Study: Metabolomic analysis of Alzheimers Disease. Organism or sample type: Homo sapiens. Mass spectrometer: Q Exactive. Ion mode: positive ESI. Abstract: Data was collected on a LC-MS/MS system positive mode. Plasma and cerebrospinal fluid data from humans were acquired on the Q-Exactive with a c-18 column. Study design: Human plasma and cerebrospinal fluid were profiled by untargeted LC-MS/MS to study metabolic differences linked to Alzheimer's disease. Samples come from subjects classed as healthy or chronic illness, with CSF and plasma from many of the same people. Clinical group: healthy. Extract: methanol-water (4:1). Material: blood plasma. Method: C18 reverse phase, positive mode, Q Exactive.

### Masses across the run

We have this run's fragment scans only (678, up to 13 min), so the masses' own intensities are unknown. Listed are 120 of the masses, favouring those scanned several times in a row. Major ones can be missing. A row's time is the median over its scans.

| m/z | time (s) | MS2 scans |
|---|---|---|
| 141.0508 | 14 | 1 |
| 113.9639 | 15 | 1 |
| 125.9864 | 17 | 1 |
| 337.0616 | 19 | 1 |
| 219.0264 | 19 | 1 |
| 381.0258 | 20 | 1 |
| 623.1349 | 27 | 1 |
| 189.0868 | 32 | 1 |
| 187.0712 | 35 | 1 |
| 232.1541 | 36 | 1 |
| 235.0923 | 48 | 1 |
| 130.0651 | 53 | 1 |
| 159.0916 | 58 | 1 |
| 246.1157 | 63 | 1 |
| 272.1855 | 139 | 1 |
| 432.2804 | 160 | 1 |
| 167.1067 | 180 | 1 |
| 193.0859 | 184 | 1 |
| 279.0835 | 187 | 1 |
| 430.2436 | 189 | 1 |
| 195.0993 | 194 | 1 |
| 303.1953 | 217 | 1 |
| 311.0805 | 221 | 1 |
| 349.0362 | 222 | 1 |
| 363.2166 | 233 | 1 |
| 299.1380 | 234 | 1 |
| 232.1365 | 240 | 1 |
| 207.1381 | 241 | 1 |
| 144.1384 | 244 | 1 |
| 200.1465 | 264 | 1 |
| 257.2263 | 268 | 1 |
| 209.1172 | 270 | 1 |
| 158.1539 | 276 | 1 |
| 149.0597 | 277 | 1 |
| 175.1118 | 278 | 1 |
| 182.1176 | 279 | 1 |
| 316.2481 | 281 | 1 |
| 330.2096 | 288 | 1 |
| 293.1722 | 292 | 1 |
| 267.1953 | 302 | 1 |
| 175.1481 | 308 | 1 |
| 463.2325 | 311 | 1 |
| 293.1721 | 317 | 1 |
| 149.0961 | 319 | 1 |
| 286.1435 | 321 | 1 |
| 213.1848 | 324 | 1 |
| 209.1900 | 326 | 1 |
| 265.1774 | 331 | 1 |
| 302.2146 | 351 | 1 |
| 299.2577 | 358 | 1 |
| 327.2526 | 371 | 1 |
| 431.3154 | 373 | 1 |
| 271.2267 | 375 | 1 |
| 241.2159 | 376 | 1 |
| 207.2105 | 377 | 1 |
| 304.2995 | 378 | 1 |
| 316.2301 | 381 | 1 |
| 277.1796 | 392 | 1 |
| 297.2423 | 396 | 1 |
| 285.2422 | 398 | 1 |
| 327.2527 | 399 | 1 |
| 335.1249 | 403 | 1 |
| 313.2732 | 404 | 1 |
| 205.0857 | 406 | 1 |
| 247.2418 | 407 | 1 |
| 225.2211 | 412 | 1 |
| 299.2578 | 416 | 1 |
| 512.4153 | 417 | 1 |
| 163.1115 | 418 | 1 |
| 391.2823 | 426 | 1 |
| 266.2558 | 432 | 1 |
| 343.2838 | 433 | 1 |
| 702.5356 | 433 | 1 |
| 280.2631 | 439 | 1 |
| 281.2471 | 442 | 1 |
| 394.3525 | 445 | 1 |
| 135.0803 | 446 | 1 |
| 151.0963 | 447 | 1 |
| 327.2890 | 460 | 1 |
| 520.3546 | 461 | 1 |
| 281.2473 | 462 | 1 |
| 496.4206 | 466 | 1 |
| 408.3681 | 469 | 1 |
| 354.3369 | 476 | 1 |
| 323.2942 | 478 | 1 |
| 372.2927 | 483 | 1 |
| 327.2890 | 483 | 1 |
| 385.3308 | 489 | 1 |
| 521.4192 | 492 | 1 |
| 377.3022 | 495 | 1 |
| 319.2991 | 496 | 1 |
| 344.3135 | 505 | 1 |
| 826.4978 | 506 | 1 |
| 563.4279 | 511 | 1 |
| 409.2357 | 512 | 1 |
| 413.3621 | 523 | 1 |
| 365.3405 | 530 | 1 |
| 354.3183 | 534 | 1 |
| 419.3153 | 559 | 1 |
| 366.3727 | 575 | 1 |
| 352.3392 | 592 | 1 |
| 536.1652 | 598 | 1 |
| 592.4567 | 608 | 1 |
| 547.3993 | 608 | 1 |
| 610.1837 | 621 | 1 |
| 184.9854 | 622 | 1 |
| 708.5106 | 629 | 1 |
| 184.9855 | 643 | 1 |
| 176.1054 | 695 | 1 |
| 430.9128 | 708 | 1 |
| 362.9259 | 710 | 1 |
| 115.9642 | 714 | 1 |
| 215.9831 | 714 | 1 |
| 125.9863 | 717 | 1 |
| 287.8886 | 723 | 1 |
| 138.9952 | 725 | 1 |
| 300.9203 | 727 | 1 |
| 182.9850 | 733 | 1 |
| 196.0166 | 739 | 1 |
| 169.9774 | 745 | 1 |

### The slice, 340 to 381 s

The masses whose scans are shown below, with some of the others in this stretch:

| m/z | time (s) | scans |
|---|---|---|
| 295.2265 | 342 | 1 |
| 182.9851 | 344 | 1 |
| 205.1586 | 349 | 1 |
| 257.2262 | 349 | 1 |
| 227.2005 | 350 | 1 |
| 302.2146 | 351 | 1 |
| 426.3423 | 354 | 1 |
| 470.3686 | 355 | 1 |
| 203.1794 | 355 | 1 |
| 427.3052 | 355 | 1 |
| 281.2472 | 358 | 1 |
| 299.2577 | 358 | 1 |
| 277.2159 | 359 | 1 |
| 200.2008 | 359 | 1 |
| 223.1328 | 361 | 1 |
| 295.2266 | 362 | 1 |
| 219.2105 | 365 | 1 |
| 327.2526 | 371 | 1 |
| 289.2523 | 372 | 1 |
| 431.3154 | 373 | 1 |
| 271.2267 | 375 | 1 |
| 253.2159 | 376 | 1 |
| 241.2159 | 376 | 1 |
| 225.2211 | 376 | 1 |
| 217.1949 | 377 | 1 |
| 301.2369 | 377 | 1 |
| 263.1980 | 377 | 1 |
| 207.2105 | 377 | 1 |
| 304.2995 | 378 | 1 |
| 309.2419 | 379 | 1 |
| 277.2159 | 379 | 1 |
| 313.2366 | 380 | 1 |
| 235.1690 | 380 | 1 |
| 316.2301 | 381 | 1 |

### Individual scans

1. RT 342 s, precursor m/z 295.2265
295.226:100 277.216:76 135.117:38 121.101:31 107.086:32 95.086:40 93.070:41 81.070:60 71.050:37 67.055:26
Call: Composition C18H31O3+; not identified further.
Peak formulas, by exact mass: 67.055: C5H7+ | 71.050: C4H7O+ | 81.070: C6H9+ | 93.070: C7H9+ | 95.086: C7H11+ | 107.086: C8H11+ | 121.101: C9H13+ | 135.117: C10H15+ | 277.216: C18H29O2+ (loss of H2O) | 295.226: C18H31O3+ precursor

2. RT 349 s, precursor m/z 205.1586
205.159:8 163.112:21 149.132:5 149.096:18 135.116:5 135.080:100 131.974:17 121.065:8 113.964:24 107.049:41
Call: Composition C14H21O+; not identified further.
Peak formulas, by exact mass: 107.049: C7H7O+ (loss of C7H14) | 121.065: C8H9O+ (loss of C6H12) | 135.080: C9H11O+ (loss of C5H10) | 135.116: C10H15+ (loss of C4H6O) | 149.096: C10H13O+ (loss of C4H8) | 149.132: C11H17+ (loss of C3H4O) | 163.112: C11H15O+ (loss of C3H6) | 205.159: C14H21O+ precursor

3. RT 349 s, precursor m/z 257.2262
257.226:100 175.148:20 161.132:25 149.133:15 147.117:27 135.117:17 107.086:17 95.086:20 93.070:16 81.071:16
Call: Composition C19H29+; not identified further.
Ranked candidates: Androstane-3,17-diol, CC12CCC3C(CCC4CC(O)CCC43C)C1CCC2O as [M+H-2H2O]+ (0.08) | CC12CCCC1C1CC=C3CC(O)CCC3(C)C1CC2 as [M+H-H2O]+ (0.08) | CC12CCCC=C1CCC1C2CCC2(C)C(O)CCC12 as [M+H-H2O]+ (0.08) | other (0.76)
Peak formulas, by exact mass: 81.071: C6H9+ | 93.070: C7H9+ | 95.086: C7H11+ | 107.086: C8H11+ | 135.117: C10H15+ | 147.117: C11H15+ | 149.133: C11H17+ | 161.132: C12H17+ (loss of C7H12) | 175.148: C13H19+ (loss of C6H10) | 257.226: C19H29+ precursor

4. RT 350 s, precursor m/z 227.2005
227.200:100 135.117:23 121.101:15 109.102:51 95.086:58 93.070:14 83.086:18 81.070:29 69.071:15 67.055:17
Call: Ion C14H27O2+, likely [M+H]+ of C14H26O2; structure open.
Ranked candidates for C14H26O2 [M+H]+: oxacyclopentadecan-8-one, O=C1CCCCCCCOCCCCCC1 (0.06) | 14-hydroxytetradec-9-en-2-one, CC(=O)CCCCCCC=CCCCCO (0.05) | tetradeca-5,9-diene-1,14-diol, OCCCCC=CCCC=CCCCCO (0.04) | other (0.85)
Peak formulas, by exact mass: 67.055: C5H7+ | 69.071: C5H9+ | 81.070: C6H9+ | 83.086: C6H11+ | 93.070: C7H9+ | 95.086: C7H11+ | 109.102: C8H13+ | 121.101: C9H13+ | 227.200: C14H27O2+ precursor

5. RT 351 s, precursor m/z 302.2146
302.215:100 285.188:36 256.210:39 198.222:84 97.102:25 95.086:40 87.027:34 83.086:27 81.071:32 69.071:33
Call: Ion C16H32NO2S+, likely [M+H]+ of C16H31NO2S; structure open. Class: Carboxylic acids and derivatives.
Ranked candidates for C16H31NO2S [M+H]+: 2-dodecyl-1,3-thiazolidine-4-carboxylic acid, CCCCCCCCCCCCC1NC(C(=O)O)CS1 (0.44) | CCCCCCCCCCC(C)C1NC(C(=O)O)CS1 (in silico) (0.04) | other (0.52)
Peak formulas, by exact mass: 69.071: C5H9+ | 81.071: C6H9+ | 83.086: C6H11+ | 87.027: C4H7S+ | 95.086: C7H11+ | 97.102: C7H13+ | 198.222: C13H28N+ | 256.210: C15H30NS+ (loss of CH2O2) | 302.215: C16H32NO2S+ precursor

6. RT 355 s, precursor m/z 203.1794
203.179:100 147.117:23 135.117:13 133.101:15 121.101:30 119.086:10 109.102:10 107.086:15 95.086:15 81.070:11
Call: Composition C15H23+; not identified further.
Peak formulas, by exact mass: 81.070: C6H9+ | 95.086: C7H11+ | 107.086: C8H11+ (loss of C7H12) | 109.102: C8H13+ (loss of C7H10) | 119.086: C9H11+ (loss of C6H12) | 121.101: C9H13+ (loss of C6H10) | 133.101: C10H13+ (loss of C5H10) | 135.117: C10H15+ (loss of C5H8) | 147.117: C11H15+ (loss of C4H8) | 203.179: C15H23+ precursor

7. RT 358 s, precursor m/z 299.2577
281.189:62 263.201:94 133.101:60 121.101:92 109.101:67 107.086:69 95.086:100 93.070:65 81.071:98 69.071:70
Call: Composition C18H35O3+; not identified further.
Peak formulas, by exact mass: 69.071: C5H9+ | 81.071: C6H9+ | 93.070: C7H9+ | 95.086: C7H11+ | 107.086: C8H11+ | 109.101: C8H13+ | 121.101: C9H13+ | 133.101: C10H13+

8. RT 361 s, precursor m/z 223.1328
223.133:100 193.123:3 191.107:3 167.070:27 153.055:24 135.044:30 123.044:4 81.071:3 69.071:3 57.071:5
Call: Composition C13H19O3+; not identified further.
Peak formulas, by exact mass: 57.071: C4H9+ | 69.071: C5H9+ | 81.071: C6H9+ | 123.044: C7H7O2+ | 135.044: C8H7O2+ (loss of C5H12O) | 153.055: C8H9O3+ (loss of C5H10) | 167.070: C9H11O3+ (loss of C4H8) | 191.107: C12H15O2+ (loss of CH4O) | 193.123: C12H17O2+ (loss of CH2O) | 223.133: C13H19O3+ precursor

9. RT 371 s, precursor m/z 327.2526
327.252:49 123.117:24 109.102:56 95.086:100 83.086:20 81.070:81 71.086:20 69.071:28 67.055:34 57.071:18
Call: Ion C19H35O4+, likely [M+H]+ of C19H34O4; structure open.
Peak formulas, by exact mass: 57.071: C4H9+ | 67.055: C5H7+ | 69.071: C5H9+ | 71.086: C5H11+ | 81.070: C6H9+ | 83.086: C6H11+ | 95.086: C7H11+ | 109.102: C8H13+ | 123.117: C9H15+ | 327.252: C19H35O4+ precursor

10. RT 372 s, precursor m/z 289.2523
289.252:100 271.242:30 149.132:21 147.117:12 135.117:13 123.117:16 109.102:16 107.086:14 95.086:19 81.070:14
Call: Composition C20H33O+; not identified further.
Peak formulas, by exact mass: 81.070: C6H9+ | 95.086: C7H11+ | 107.086: C8H11+ | 109.102: C8H13+ | 123.117: C9H15+ | 135.117: C10H15+ | 147.117: C11H15+ | 149.132: C11H17+ | 271.242: C20H31+ (loss of H2O) | 289.252: C20H33O+ precursor

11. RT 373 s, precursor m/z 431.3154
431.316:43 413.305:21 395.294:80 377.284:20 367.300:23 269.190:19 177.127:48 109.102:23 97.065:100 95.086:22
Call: [M+H]+ of C27H42O4: CC(CCCC(C)C1CCC2C3C(O)CC4=CC(=O)CCC4(C)C3CCC12C)C(=O)O.
Ranked candidates for C27H42O4 [M+H]+: CC(CCCC(C)C1CCC2C3C(O)CC4=CC(=O)CCC4(C)C3CCC12C)C(=O)O (0.95) | other (0.05)
Peak formulas, by exact mass: 95.086: C7H11+ | 97.065: C6H9O+ | 109.102: C8H13+ | 177.127: C12H17O+ | 269.190: C19H25O+ | 367.300: C26H39O+ (loss of CH2O2 + H2O) | 377.284: C27H37O+ (loss of 3 H2O) | 395.294: C27H39O2+ (loss of 2 H2O) | 413.305: C27H41O3+ (loss of H2O) | 431.316: C27H43O4+ precursor

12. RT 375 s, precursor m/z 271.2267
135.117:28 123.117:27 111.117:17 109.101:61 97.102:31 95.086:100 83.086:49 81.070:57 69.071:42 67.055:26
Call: Level 3: related to FA 18:2;O, with -C2H2 (-26.0157 Da). Formula C16H30O3, [M+H]+. Likely change: C2H2 fewer. The formula is firmer than the structure.
Peak formulas, by exact mass: 67.055: C5H7+ | 69.071: C5H9+ | 81.070: C6H9+ | 83.086: C6H11+ | 95.086: C7H11+ | 97.102: C7H13+ | 109.101: C8H13+ | 111.117: C8H15+ | 123.117: C9H15+ | 135.117: C10H15+

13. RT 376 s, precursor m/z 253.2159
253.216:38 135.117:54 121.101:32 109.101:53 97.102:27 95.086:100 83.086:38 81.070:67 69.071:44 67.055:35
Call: Appears at about the same time as scan 12, and the two masses fit one molecule, C16H30O3, as [M+H]+ there and [M+H-H2O]+ here. That would make the ion C16H29O2+.
Peak formulas, by exact mass: 67.055: C5H7+ | 69.071: C5H9+ | 81.070: C6H9+ | 83.086: C6H11+ | 95.086: C7H11+ | 97.102: C7H13+ | 109.101: C8H13+ | 121.101: C9H13+ | 135.117: C10H15+ | 253.216: C16H29O2+ precursor

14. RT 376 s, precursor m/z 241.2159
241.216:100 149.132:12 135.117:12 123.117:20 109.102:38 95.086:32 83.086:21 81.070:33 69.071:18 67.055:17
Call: Composition C15H29O2+; not identified further.
Peak formulas, by exact mass: 67.055: C5H7+ | 69.071: C5H9+ | 81.070: C6H9+ | 83.086: C6H11+ | 95.086: C7H11+ | 109.102: C8H13+ | 123.117: C9H15+ | 241.216: C15H29O2+ precursor

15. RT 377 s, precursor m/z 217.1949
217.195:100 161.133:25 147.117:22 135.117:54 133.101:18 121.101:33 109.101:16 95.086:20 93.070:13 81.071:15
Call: Composition C16H25+; not identified further.
Peak formulas, by exact mass: 81.071: C6H9+ | 93.070: C7H9+ | 95.086: C7H11+ | 109.101: C8H13+ | 121.101: C9H13+ (loss of C7H12) | 133.101: C10H13+ (loss of C6H12) | 135.117: C10H15+ (loss of C6H10) | 147.117: C11H15+ (loss of C5H10) | 161.133: C12H17+ (loss of C4H8) | 217.195: C16H25+ precursor

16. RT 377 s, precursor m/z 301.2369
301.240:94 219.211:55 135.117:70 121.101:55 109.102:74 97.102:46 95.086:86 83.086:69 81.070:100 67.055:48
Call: Ion C17H33O4+, likely [M+H]+ of C17H32O4; structure open.
Ranked candidates for C17H32O4 [M+H]+: Heptadecanedioic acid, O=C(O)CCCCCCCCCCCCCCCC(=O)O (0.46) | other (0.54)
Peak formulas, by exact mass: 67.055: C5H7+ | 81.070: C6H9+ | 83.086: C6H11+ | 95.086: C7H11+ | 97.102: C7H13+ | 109.102: C8H13+ | 121.101: C9H13+ | 135.117: C10H15+ | 219.211: C16H27+ | 301.240: C17H33O4+ precursor

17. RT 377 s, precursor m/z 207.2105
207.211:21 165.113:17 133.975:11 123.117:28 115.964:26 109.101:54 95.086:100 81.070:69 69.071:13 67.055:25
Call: Composition C15H27+; not identified further.
Peak formulas, by exact mass: 67.055: C5H7+ | 69.071: C5H9+ | 81.070: C6H9+ | 95.086: C7H11+ | 109.101: C8H13+ (loss of C7H14) | 123.117: C9H15+ (loss of C6H12) | 207.211: C15H27+ precursor

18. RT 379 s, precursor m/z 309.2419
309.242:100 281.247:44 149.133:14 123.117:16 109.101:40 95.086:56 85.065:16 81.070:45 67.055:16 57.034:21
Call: Composition C19H33O3+; not identified further.
Peak formulas, by exact mass: 57.034: C3H5O+ | 67.055: C5H7+ | 81.070: C6H9+ | 85.065: C5H9O+ | 95.086: C7H11+ | 109.101: C8H13+ | 123.117: C9H15+ | 149.133: C11H17+ | 281.247: C18H33O2+ (loss of CO) | 309.242: C19H33O3+ precursor

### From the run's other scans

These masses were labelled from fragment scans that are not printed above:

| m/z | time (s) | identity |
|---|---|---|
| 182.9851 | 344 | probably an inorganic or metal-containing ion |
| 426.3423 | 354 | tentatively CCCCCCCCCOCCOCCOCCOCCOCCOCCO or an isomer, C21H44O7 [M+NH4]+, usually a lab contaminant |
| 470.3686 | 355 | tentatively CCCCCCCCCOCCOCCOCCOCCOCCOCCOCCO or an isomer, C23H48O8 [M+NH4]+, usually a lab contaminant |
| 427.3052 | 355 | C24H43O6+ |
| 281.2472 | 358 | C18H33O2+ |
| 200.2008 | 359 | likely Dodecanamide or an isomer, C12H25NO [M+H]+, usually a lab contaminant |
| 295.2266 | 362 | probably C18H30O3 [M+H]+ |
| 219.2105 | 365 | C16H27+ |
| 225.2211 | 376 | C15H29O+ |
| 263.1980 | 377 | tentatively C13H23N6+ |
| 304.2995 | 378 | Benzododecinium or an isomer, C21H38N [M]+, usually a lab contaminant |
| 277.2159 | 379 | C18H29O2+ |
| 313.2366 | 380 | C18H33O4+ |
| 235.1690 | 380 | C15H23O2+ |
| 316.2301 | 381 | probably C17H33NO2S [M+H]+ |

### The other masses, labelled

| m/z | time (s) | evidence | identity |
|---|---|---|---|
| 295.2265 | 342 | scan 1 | C18H31O3+ |
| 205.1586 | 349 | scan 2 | C14H21O+ |
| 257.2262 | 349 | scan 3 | C19H29+ |
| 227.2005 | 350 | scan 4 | probably C14H26O2 [M+H]+ |
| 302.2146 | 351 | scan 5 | probably C16H31NO2S [M+H]+ |
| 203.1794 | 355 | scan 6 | C15H23+ |
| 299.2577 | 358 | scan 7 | C18H35O3+ |
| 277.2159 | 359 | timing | probably [M+H-H2O]+ of the molecule that gives 295.2266 (C18H30O3) |
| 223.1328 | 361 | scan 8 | C13H19O3+ |
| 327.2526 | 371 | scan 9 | probably C19H34O4 [M+H]+ |
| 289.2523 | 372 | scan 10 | C20H33O+ |
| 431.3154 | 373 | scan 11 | CC(CCCC(C)C1CCC2C3C(O)CC4=CC(=O)CCC4(C)C3CCC12C)C(=O)O, C27H42O4 [M+H]+ |
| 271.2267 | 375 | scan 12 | probably C16H30O3 [M+H]+ |
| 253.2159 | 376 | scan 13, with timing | probably [M+H-H2O]+ of the molecule that gives 271.2267 (C16H30O3) |
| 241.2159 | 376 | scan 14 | C15H29O2+ |
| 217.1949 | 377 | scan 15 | C16H25+ |
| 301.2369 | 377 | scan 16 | probably C17H32O4 [M+H]+ |
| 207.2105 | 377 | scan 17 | C15H27+ |
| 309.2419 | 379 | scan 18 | C19H33O3+ |

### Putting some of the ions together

- At 362 s, 2 masses probably come from one molecule, C18H30O3: 295.2266 [M+H]+ and 277.2159 [M+H-H2O]+.
- At 375 s, 2 masses probably come from one molecule, C16H30O3: 271.2267 [M+H]+ and 253.2159 [M+H-H2O]+.